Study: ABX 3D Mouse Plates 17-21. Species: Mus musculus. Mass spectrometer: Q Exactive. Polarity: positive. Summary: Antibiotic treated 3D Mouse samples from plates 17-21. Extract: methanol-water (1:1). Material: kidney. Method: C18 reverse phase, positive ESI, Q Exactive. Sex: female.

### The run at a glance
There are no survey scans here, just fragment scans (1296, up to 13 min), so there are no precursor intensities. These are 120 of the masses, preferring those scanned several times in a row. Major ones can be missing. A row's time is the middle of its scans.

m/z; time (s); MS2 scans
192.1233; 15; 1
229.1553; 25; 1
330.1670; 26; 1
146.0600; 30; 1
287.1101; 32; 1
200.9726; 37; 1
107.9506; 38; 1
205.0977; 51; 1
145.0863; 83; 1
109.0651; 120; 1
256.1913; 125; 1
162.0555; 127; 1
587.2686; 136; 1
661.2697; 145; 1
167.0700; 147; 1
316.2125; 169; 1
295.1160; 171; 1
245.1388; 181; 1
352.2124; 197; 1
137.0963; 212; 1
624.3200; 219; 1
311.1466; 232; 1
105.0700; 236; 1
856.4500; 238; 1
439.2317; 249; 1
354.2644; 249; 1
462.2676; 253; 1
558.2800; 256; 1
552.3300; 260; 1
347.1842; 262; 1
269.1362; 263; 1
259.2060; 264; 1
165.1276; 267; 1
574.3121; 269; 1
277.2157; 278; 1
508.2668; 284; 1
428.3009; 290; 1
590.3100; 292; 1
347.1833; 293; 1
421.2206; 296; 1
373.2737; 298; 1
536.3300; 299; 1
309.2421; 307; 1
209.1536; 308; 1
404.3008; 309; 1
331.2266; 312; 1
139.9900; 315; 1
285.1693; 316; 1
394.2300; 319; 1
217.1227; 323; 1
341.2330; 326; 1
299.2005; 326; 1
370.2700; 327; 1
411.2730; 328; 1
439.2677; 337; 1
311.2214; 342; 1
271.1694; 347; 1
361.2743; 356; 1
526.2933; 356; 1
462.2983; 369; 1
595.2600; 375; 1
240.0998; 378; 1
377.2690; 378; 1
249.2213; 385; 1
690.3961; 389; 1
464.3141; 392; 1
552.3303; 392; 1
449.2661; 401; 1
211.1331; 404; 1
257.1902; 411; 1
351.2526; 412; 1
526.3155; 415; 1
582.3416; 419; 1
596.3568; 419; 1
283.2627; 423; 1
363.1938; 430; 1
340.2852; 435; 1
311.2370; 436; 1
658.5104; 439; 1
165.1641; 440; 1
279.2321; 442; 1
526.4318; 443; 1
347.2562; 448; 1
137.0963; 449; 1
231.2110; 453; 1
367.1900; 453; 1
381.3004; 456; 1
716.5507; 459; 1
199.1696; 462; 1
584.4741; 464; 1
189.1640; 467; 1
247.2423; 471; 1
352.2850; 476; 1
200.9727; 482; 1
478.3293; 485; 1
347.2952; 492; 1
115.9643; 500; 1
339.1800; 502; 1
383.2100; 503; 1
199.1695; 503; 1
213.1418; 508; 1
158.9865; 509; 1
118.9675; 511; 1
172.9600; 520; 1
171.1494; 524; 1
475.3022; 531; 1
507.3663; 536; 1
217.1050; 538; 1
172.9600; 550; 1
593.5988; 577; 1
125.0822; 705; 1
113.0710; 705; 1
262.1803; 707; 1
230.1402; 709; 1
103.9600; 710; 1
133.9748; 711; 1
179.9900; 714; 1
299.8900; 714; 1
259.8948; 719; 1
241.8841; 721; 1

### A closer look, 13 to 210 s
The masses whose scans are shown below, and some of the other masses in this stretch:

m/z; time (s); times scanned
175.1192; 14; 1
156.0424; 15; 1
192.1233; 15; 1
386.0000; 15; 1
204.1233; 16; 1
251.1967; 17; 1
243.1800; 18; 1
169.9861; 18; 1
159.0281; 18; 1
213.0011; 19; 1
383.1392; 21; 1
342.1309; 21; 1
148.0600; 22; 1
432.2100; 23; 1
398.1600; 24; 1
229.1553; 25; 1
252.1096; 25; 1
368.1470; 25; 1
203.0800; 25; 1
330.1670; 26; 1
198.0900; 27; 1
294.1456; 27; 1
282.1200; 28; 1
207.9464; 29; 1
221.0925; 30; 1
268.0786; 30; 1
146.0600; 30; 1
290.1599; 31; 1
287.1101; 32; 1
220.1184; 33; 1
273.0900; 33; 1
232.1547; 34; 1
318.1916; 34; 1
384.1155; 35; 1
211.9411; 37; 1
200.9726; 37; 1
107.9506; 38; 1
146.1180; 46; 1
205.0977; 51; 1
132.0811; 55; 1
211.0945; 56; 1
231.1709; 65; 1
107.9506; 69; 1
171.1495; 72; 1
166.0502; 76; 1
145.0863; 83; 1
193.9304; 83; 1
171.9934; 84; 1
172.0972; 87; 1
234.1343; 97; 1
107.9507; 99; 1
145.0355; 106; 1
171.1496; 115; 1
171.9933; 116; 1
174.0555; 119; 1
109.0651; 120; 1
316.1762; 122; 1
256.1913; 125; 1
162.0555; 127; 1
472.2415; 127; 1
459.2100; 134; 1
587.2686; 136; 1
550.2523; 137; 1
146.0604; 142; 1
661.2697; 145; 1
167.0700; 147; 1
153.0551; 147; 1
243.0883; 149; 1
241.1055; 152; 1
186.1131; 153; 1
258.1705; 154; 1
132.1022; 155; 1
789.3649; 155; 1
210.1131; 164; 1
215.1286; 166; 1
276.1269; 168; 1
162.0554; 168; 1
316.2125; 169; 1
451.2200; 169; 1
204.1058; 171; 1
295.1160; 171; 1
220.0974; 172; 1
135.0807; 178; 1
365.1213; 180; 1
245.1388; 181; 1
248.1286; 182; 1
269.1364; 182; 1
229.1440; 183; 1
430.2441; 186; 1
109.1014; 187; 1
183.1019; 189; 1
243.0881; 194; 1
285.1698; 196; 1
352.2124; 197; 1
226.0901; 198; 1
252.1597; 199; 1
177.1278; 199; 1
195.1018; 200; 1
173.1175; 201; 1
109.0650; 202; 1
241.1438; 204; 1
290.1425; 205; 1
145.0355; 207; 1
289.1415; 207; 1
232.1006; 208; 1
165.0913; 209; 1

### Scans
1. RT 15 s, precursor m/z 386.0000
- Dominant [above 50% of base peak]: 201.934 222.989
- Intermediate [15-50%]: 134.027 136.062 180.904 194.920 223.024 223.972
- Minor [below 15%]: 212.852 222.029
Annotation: By mass alone: 136.062 C5H6N5+.

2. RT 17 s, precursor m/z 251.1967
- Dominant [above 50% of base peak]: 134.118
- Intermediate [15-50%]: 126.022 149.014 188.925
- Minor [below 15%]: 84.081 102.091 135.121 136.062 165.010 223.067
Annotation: The ion is C11H27N2O4+.
Possible structures for C11H23NO4 [M+NH4]+ (probability):
tert-butyl N,N-bis(2-methoxyethyl)carbamate, COCCN(CCOC)C(=O)OC(C)(C)C (0.31)
none of these (0.69)
Peaks:
84.081 C5H10N+
102.091 C5H12NO+
134.118 C6H16NO2+

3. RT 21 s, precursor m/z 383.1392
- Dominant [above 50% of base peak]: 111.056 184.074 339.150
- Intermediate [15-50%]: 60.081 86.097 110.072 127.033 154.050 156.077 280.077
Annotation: Precursor loses CO2 to 339.150. By mass alone: 156.077 C6H10N3O2+, 154.050 C7H8NO3+, 111.056 C5H7N2O+, 110.072 C5H8N3+, 86.097 C5H12N+, 60.081 C3H10N+. Candidate ion formulas, none certain: C16H23N4O5S+ 0.20.

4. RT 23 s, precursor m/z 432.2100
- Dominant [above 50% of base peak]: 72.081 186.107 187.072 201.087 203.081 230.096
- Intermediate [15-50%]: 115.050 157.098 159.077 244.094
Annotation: Likely formula C17H29N5O8 ([M+H]+, ion C17H30N5O8+). Likely class: Polypeptides.
Possible structures for C17H29N5O8 [M+H]+ (probability):
CC(NC(=O)C(CCC(=O)O)NC(=O)CNC(=O)CNC(=O)C(N)C(C)C)C(=O)O (in silico) (0.12)
none of these (0.88)
Peaks:
72.081 C4H10N+
115.050 C4H7N2O2+
157.098 C7H13N2O2+
159.077 C6H11N2O3+
187.072 C7H11N2O4+
201.087 C8H13N2O4+
203.081 C11H11N2O2+
244.094 C9H14N3O5+

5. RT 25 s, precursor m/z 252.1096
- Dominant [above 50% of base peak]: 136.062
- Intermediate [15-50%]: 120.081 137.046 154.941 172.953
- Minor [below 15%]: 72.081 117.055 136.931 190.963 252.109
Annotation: [M+H]+ of C10H13N5O3; best candidate, uncertain: Deoxyadenosine, Nc1ncnc2c1ncn2C1CC(O)C(CO)O1. Likely class: Purine nucleosides.
Possible structures for C10H13N5O3 [M+H]+ (probability):
Deoxyadenosine, Nc1ncnc2c1ncn2C1CC(O)C(CO)O1 (0.65)
none of these (0.35)
Peaks:
72.081 C4H10N+
117.055 C5H9O3+
120.081 C8H10N+
136.062 C5H6N5+
137.046 C5H5N4O+
252.109 C10H14N5O3+ precursor

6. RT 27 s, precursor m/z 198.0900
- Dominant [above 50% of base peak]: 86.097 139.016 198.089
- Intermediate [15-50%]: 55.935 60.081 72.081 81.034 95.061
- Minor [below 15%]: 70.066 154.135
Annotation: The ion is C6H17NO4P+.
Possible structures for C6H16NO4P [M+H]+ (probability):
2-[hydroxy(methoxy)phosphoryl]oxyethyl-trimethylazanium, COP(=O)([O-])OCC[N+](C)(C)C (0.17)
none of these (0.83)
Peaks:
60.081 C3H10N+
70.066 C4H8N+
72.081 C4H10N+
81.034 C5H5O+
86.097 C5H12N+
139.016 C3H8O4P+
198.089 C6H17NO4P+ precursor

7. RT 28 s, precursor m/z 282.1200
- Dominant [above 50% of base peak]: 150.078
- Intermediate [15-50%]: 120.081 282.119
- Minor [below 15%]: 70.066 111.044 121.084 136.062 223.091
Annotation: The ion is C11H16N5O4+.
Peaks:
70.066 C4H8N+
120.081 C8H10N+
136.062 C5H6N5+
150.078 C6H8N5+
282.119 C11H16N5O4+ precursor

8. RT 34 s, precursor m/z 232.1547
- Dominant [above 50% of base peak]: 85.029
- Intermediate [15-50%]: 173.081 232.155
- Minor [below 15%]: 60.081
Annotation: C11H21NO4, seen as [M+H]+: CAR 4:0.
Peaks:
60.081 C3H10N+
85.029 C4H5O2+
173.081 C8H13O4+
232.155 C11H22NO4+ precursor

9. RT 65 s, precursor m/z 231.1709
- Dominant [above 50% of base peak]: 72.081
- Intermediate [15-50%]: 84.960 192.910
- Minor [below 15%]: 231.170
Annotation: Likely formula C11H22N2O3 ([M+H]+, ion C11H23N2O3+).
Peaks:
72.081 C4H10N+
231.170 C11H23N2O3+ precursor

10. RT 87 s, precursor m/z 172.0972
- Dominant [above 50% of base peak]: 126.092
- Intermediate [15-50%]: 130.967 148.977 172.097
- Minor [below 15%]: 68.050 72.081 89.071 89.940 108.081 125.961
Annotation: The ion is C8H14NO3+.
Peaks:
68.050 C4H6N+
72.081 C4H10N+
108.081 C7H10N+
126.092 C7H12NO+
172.097 C8H14NO3+ precursor

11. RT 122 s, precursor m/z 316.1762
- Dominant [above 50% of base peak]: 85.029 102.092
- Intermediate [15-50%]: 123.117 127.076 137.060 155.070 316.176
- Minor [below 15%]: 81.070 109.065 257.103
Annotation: Tentatively the lipid CAR 8:2;O2 (C15H25NO6, [M+H]+).
Peaks:
81.070 C6H9+
85.029 C4H5O2+
102.092 C5H12NO+
109.065 C7H9O+
123.117 C9H15+
127.076 C7H11O2+
137.060 C8H9O2+
155.070 C8H11O3+
257.103 C12H17O6+
316.176 C15H26NO6+ precursor

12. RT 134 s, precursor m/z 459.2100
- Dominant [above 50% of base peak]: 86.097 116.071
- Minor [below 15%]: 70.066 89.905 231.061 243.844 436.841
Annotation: Likely formula C19H30N4O9 ([M+H]+, ion C19H31N4O9+). Likely class: Polypeptides.
Possible structures for C19H30N4O9 [M+H]+ (probability):
CC(C)CC(NC(=O)C(CC(=O)O)NC(=O)C(N)CC(=O)O)C(=O)N1CCCC1C(=O)O (in silico) (0.05)
CCC(C)C(NC(=O)C(CC(=O)O)NC(=O)C(N)CC(=O)O)C(=O)N1CCCC1C(=O)O (in silico) (0.05)
none of these (0.90)
Peaks:
70.066 C4H8N+
86.097 C5H12N+
116.071 C5H10NO2+
231.061 C8H11N2O6+

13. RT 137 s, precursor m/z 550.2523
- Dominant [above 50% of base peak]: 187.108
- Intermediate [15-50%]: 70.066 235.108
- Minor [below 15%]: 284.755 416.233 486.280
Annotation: Likely formula C25H35N5O9 ([M+H]+, ion C25H36N5O9+).
Possible structures for C25H35N5O9 [M+H]+ (probability):
CC(NC(=O)C1CCCN1C(=O)C(NC(=O)C(Cc1ccccc1)NC(=O)C(N)CC(=O)O)C(C)O)C(=O)O (in silico) (0.20)
none of these (0.80)
Peaks:
70.066 C4H8N+
187.108 C8H15N2O3+
235.108 C12H15N2O3+

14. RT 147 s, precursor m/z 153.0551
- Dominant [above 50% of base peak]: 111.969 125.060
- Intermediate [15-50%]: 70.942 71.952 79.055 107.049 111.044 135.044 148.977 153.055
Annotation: The ion is C8H9O3+. This scan alone may not settle the call.

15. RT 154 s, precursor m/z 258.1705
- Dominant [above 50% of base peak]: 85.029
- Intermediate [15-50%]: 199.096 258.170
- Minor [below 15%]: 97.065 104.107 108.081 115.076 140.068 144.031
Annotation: The ion is C13H24NO4+.
Peaks:
85.029 C4H5O2+
97.065 C6H9O+
104.107 C5H14NO+
108.081 C7H10N+
115.076 C6H11O2+
199.096 C10H15O4+
258.170 C13H24NO4+ precursor

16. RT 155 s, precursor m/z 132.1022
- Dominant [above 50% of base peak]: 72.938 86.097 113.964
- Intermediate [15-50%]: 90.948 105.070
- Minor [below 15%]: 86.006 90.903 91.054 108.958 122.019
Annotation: The ion is C6H14NO2+. Much of the strong signal is not assigned to this ion.

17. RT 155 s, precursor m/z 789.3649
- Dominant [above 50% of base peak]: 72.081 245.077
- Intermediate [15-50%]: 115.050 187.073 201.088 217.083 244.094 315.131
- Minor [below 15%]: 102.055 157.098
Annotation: Likely formula C32H52N8O15 ([M+H]+, ion C32H53N8O15+).
Peaks:
72.081 C4H10N+
102.055 C4H8NO2+
115.050 C4H7N2O2+
157.098 C7H13N2O2+
187.073 C8H7N6+
217.083 C9H9N6O+
245.077 C9H13N2O6+

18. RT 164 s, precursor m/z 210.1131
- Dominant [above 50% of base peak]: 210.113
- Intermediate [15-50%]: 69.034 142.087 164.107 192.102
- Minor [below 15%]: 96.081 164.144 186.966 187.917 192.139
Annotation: The ion is C11H16NO3+.
Peaks:
69.034 C4H5O+
96.081 C6H10N+
142.087 C7H12NO2+
164.107 C10H14NO+
192.102 C11H14NO2+
210.113 C11H16NO3+ precursor

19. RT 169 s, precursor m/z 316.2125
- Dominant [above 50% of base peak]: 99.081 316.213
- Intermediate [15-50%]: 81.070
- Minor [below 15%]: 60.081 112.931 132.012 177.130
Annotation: The ion is C16H30NO5+.
Peaks:
60.081 C3H10N+
81.070 C6H9+
99.081 C6H11O+
316.213 C16H30NO5+ precursor

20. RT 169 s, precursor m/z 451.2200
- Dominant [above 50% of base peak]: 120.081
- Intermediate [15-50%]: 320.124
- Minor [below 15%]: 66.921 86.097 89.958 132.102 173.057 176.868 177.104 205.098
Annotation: Likely formula C21H30N4O7 ([M+H]+, ion C21H31N4O7+).
Possible structures for C21H30N4O7 [M+H]+ (probability):
CC(C)CC(NC(=O)C(CC(=O)O)NC(=O)CNC(=O)C(N)Cc1ccccc1)C(=O)O (in silico) (0.07)
CCC(C)C(NC(=O)C(CC(=O)O)NC(=O)CNC(=O)C(N)Cc1ccccc1)C(=O)O (in silico) (0.03)
none of these (0.90)
Peaks:
86.097 C5H12N+
120.081 C8H10N+
132.102 C6H14NO2+
205.098 C11H13N2O2+
320.124 C15H18N3O5+

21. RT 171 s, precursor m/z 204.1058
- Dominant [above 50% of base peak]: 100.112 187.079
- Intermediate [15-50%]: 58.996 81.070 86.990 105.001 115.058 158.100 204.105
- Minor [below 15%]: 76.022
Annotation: The ion is C9H18NO2S+.
Peaks:
58.996 C2H3S+
76.022 C2H6NS+
81.070 C6H9+
86.990 C3H3OS+
100.112 C6H14N+
105.001 C3H5O2S+
115.058 C6H11S+
158.100 C8H16NS+
187.079 C9H15O2S+
204.105 C9H18NO2S+ precursor

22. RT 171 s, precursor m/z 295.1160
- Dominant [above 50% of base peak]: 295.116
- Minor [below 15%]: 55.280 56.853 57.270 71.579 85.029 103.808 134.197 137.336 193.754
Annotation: Tentative composition C13H20NaO6+. Another ion of the same compound would help confirm this.

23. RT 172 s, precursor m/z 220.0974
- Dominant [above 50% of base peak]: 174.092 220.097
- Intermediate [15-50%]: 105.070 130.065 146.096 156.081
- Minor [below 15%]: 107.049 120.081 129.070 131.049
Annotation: The ion is C12H14NO3+. Likely class: Carboxylic acids and derivatives.
Peaks:
105.070 C8H9+
107.049 C7H7O+
120.081 C8H10N+
129.070 C10H9+
130.065 C9H8N+
131.049 C9H7O+
146.096 C10H12N+
156.081 C11H10N+
174.092 C11H12NO+
220.097 C12H14NO3+ precursor

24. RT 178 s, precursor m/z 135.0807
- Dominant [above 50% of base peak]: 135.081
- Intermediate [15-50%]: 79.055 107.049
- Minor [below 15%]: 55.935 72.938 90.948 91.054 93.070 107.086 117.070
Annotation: The ion is C9H11O+.
Peaks:
79.055 C6H7+
91.054 C7H7+
93.070 C7H9+
107.049 C7H7O+
107.086 C8H11+
117.070 C9H9+
135.081 C9H11O+ precursor

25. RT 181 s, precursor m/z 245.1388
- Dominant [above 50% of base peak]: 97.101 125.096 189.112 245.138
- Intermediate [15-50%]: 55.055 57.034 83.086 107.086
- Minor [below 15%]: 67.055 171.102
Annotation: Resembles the [M+H]+ spectrum of Diethyl 2-methyl-3-oxosuccinate (CCOC(=O)C(=O)C(C)C(=O)OCC, m/z 203.0914); the precursor differs by +C3H6. So [M+H]+ of C12H20O5. The scaffold is a hypothesis.
Peaks:
55.055 C4H7+
57.034 C3H5O+
67.055 C5H7+
83.086 C6H11+
97.101 C7H13+
107.086 C8H11+
125.096 C8H13O+
171.102 C9H15O3+
189.112 C9H17O4+
245.138 C12H21O5+ precursor

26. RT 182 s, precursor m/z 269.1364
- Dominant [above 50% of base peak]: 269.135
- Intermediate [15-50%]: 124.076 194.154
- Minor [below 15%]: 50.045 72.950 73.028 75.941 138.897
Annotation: By mass alone: 124.076 C7H10NO+, 73.028 C3H5O2+.

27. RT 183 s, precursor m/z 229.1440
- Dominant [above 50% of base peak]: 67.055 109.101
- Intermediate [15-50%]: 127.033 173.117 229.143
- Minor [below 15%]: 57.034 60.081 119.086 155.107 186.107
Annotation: Likely formula C12H20O4 ([M+H]+, ion C12H21O4+).
Peaks:
57.034 C3H5O+
67.055 C5H7+
109.101 C8H13+
119.086 C9H11+
155.107 C9H15O2+
173.117 C9H17O3+
229.143 C12H21O4+ precursor

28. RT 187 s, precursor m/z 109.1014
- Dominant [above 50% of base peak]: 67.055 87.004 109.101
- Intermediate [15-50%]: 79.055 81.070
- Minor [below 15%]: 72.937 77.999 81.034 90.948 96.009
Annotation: The ion is C8H13+.
Peaks:
67.055 C5H7+
79.055 C6H7+
81.070 C6H9+
109.101 C8H13+ precursor

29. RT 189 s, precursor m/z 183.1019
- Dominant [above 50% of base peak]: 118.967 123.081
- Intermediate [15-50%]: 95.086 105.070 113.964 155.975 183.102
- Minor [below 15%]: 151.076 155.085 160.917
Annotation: The ion is C10H15O3+.
Peaks:
95.086 C7H11+
105.070 C8H9+
123.081 C8H11O+
151.076 C9H11O2+
183.102 C10H15O3+ precursor

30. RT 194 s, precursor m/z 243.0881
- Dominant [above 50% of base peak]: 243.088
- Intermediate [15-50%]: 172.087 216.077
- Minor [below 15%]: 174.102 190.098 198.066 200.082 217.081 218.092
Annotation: Neutral formula C12H10N4O2 ([M+H]+); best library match lumichrome, SMILES Cc1cc2nc3nc(O)nc(O)c3nc2cc1C.
Peaks:
172.087 C10H10N3+
198.066 C11H8N3O+
200.082 C11H10N3O+
216.077 C11H10N3O2+
243.088 C12H11N4O2+ precursor

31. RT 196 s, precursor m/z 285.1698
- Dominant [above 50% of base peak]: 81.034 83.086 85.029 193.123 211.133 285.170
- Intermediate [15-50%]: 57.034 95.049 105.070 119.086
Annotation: Likely formula C15H24O5 ([M+H]+, ion C15H25O5+). Likely class: Fatty Acyls.
Possible structures for C15H24O5 [M+H]+ (probability):
O=C(CCCCCCCc1ccco1)OCC(O)CO (in silico) (0.11)
CCC=CCC1C(=O)CCC1CC(=O)OCC(O)CO (0.10)
none of these (0.79)
Peaks:
57.034 C3H5O+
81.034 C5H5O+
83.086 C6H11+
85.029 C4H5O2+
95.049 C6H7O+
105.070 C8H9+
119.086 C9H11+
193.123 C12H17O2+
211.133 C12H19O3+
285.170 C15H25O5+ precursor

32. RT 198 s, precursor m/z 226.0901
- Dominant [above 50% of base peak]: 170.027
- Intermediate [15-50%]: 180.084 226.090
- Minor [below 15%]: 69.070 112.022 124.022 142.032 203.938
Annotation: Tentative composition C11H16NO2S+.
Peaks:
112.022 C5H6NS+
124.022 C6H6NS+
142.032 C6H8NOS+
170.027 C7H8NO2S+
180.084 C10H14NS+
226.090 C11H16NO2S+ precursor

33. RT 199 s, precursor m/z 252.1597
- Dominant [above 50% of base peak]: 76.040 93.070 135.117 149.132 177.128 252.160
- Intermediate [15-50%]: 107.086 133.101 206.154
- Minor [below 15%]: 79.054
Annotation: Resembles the [M+H]+ spectrum of *N=CC(=O)O with * = one 8:1 acyl chain (m/z 198.1125); the precursor differs by +C4H6. Ion C14H22NO3+, neutral C14H21NO3. The formula is firmer than the structure.
Peaks:
76.040 C2H6NO2+
79.054 C6H7+
93.070 C7H9+
107.086 C8H11+
133.101 C10H13+
135.117 C10H15+
149.132 C11H17+
177.128 C12H17O+
206.154 C13H20NO+
252.160 C14H22NO3+ precursor

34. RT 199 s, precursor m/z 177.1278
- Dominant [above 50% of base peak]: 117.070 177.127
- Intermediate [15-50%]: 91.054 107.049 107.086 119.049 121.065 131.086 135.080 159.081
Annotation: The ion is C12H17O+.
Peaks:
91.054 C7H7+
107.049 C7H7O+
107.086 C8H11+
117.070 C9H9+
119.049 C8H7O+
121.065 C8H9O+
131.086 C10H11+
135.080 C9H11O+
177.127 C12H17O+ precursor

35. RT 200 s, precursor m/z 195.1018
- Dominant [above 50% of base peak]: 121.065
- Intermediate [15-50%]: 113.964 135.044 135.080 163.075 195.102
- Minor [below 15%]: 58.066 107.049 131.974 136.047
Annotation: The ion is C11H15O3+.
Peaks:
107.049 C7H7O+
121.065 C8H9O+
135.044 C8H7O2+
135.080 C9H11O+
163.075 C10H11O2+
195.102 C11H15O3+ precursor

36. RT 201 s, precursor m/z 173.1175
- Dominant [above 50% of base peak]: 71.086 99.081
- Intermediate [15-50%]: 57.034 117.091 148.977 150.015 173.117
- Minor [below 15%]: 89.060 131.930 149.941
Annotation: The ion is C9H17O3+.
Possible structures (probability):
[(2R)-2,3-dihydroxypropyl] hexanoate, CCCCCC(=O)OCC(O)CO as [M+H-H2O]+ (0.28)
oxiran-2-ylmethyl hexanoate, CCCCCC(=O)OCC1CO1 as [M+H]+ (0.07)
none of these (0.65)
Peaks:
57.034 C3H5O+
71.086 C5H11+
89.060 C4H9O2+
99.081 C6H11O+
117.091 C6H13O2+
173.117 C9H17O3+ precursor

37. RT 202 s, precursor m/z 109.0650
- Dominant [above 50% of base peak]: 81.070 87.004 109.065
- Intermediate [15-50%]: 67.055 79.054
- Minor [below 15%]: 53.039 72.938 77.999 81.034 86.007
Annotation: The ion is C7H9O+.
Peaks:
53.039 C4H5+
67.055 C5H7+
79.054 C6H7+
81.034 C5H5O+
81.070 C6H9+
109.065 C7H9O+ precursor

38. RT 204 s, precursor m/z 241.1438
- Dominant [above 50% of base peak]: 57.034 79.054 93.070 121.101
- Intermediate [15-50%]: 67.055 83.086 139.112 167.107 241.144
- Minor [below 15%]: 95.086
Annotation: The ion is C13H21O4+.
Peaks:
57.034 C3H5O+
67.055 C5H7+
79.054 C6H7+
83.086 C6H11+
93.070 C7H9+
95.086 C7H11+
121.101 C9H13+
139.112 C9H15O+
167.107 C10H15O2+
241.144 C13H21O4+ precursor

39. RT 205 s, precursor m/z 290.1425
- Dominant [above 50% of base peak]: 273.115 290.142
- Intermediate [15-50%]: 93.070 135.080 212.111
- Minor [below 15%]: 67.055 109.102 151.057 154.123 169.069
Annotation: Likely formula C13H23NO4S ([M+H]+, ion C13H24NO4S+).
Possible structures for C13H23NO4S [M+H]+ (probability):
COC(=O)CCCCCCCC1NC(C(=O)O)CS1 (in silico) (0.21)
none of these (0.79)
Peaks:
67.055 C5H7+
93.070 C7H9+
109.102 C8H13+
135.080 C9H11O+
151.057 C9H11S+
154.123 C9H16NO+
169.069 C9H13OS+
212.111 C11H18NOS+
273.115 C13H21O4S+
290.142 C13H24NO4S+ precursor

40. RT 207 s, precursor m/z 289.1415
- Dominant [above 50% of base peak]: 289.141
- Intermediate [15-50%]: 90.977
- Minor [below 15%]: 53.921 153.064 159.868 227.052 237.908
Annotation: Tentative composition C15H22NaO4+. Another ion of the same compound would help confirm this.

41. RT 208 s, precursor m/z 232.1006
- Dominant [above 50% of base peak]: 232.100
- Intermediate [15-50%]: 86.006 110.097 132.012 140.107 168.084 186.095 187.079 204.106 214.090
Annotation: Tentative composition C10H18NO3S+.
Possible structures for C10H17NO3S [M+H]+ (probability):
CCCCCC(=O)C1NC(C(=O)O)CS1 (in silico) (0.17)
none of these (0.83)
Peaks:
86.006 C3H4NS+
110.097 C7H12N+
132.012 C4H6NO2S+
140.107 C8H14NO+
168.084 C9H14NS+
186.095 C9H16NOS+
187.079 C9H15O2S+
204.106 C9H18NO2S+
214.090 C10H16NO2S+
232.100 C10H18NO3S+ precursor

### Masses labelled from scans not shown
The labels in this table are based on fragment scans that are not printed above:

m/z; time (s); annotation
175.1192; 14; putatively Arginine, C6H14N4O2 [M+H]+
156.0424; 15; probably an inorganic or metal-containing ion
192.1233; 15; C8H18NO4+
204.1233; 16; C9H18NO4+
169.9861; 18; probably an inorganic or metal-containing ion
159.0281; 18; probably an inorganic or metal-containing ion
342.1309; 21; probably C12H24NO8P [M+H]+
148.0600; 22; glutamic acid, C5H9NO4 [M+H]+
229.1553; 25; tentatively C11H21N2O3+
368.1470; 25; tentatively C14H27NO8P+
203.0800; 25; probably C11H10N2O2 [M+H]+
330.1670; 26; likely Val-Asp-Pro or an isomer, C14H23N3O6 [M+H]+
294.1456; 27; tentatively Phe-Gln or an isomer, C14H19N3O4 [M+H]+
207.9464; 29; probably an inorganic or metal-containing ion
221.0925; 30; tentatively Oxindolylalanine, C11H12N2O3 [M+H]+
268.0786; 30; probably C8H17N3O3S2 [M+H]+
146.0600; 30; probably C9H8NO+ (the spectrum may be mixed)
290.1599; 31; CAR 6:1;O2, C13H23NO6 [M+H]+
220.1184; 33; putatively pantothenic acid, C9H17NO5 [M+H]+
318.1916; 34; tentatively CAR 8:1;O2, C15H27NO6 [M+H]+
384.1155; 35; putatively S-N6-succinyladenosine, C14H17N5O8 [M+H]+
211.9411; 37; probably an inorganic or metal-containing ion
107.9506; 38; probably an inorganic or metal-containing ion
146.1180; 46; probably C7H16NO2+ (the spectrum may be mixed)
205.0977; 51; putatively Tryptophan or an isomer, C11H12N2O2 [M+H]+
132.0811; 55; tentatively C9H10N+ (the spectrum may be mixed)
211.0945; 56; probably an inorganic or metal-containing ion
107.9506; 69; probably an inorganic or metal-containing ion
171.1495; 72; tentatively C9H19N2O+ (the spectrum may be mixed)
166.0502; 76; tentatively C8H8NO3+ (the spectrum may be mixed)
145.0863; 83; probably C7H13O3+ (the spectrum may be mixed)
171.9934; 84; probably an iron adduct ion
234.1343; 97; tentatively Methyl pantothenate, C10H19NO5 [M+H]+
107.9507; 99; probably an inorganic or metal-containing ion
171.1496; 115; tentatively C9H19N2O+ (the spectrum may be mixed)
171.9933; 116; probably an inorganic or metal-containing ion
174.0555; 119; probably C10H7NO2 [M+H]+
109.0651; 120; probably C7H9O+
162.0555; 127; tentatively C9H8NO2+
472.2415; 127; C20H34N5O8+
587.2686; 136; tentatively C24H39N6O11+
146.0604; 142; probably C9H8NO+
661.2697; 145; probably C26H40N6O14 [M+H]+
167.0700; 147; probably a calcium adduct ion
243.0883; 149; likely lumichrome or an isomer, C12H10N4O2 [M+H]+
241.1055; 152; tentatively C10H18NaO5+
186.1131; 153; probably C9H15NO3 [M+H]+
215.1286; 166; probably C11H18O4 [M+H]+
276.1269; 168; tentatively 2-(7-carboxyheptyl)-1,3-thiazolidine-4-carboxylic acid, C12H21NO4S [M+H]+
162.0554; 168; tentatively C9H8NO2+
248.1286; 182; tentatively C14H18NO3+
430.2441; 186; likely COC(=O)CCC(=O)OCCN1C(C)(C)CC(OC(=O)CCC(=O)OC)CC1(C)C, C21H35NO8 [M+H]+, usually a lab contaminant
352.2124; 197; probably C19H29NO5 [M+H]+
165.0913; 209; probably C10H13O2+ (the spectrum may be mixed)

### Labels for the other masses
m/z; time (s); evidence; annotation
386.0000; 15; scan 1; not assigned
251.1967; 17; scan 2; C11H27N2O4+
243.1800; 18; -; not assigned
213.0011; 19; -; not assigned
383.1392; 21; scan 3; not assigned
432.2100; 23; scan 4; probably C17H29N5O8 [M+H]+
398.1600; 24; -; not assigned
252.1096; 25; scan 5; tentatively Deoxyadenosine, C10H13N5O3 [M+H]+
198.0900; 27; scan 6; C6H17NO4P+
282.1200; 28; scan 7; C11H16N5O4+
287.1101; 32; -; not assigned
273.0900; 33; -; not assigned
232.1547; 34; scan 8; putatively CAR 4:0, C11H21NO4 [M+H]+
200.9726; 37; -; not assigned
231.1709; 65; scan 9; probably C11H22N2O3 [M+H]+
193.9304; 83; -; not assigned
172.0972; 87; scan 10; C8H14NO3+
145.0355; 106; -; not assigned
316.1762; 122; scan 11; tentatively CAR 8:2;O2, C15H25NO6 [M+H]+
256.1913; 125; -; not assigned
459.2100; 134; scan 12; probably C19H30N4O9 [M+H]+
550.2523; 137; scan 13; probably C25H35N5O9 [M+H]+
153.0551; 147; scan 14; probably C8H9O3+
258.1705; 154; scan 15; C13H24NO4+
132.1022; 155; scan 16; probably C6H14NO2+ (the spectrum may be mixed)
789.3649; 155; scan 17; probably C32H52N8O15 [M+H]+
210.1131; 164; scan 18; C11H16NO3+
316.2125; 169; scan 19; C16H30NO5+
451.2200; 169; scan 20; probably C21H30N4O7 [M+H]+
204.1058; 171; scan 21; C9H18NO2S+
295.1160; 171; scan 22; tentatively C13H20NaO6+
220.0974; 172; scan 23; C12H14NO3+
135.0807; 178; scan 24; C9H11O+
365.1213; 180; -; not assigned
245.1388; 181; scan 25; probably C12H20O5 [M+H]+
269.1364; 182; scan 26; not assigned
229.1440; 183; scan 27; probably C12H20O4 [M+H]+
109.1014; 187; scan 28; C8H13+
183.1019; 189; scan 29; C10H15O3+
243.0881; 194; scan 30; putatively lumichrome, C12H10N4O2 [M+H]+
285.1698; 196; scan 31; probably C15H24O5 [M+H]+
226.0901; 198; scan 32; tentatively C11H16NO2S+
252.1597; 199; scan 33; probably C14H21NO3 [M+H]+
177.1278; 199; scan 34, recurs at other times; C12H17O+ (perhaps background, or a peak's tail)
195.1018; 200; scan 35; C11H15O3+
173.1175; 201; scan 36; C9H17O3+
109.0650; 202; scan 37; C7H9O+
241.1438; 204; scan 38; C13H21O4+
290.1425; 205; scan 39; probably C13H23NO4S [M+H]+
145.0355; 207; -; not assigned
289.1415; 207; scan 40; tentatively C15H22NaO4+
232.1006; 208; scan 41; tentatively C10H18NO3S+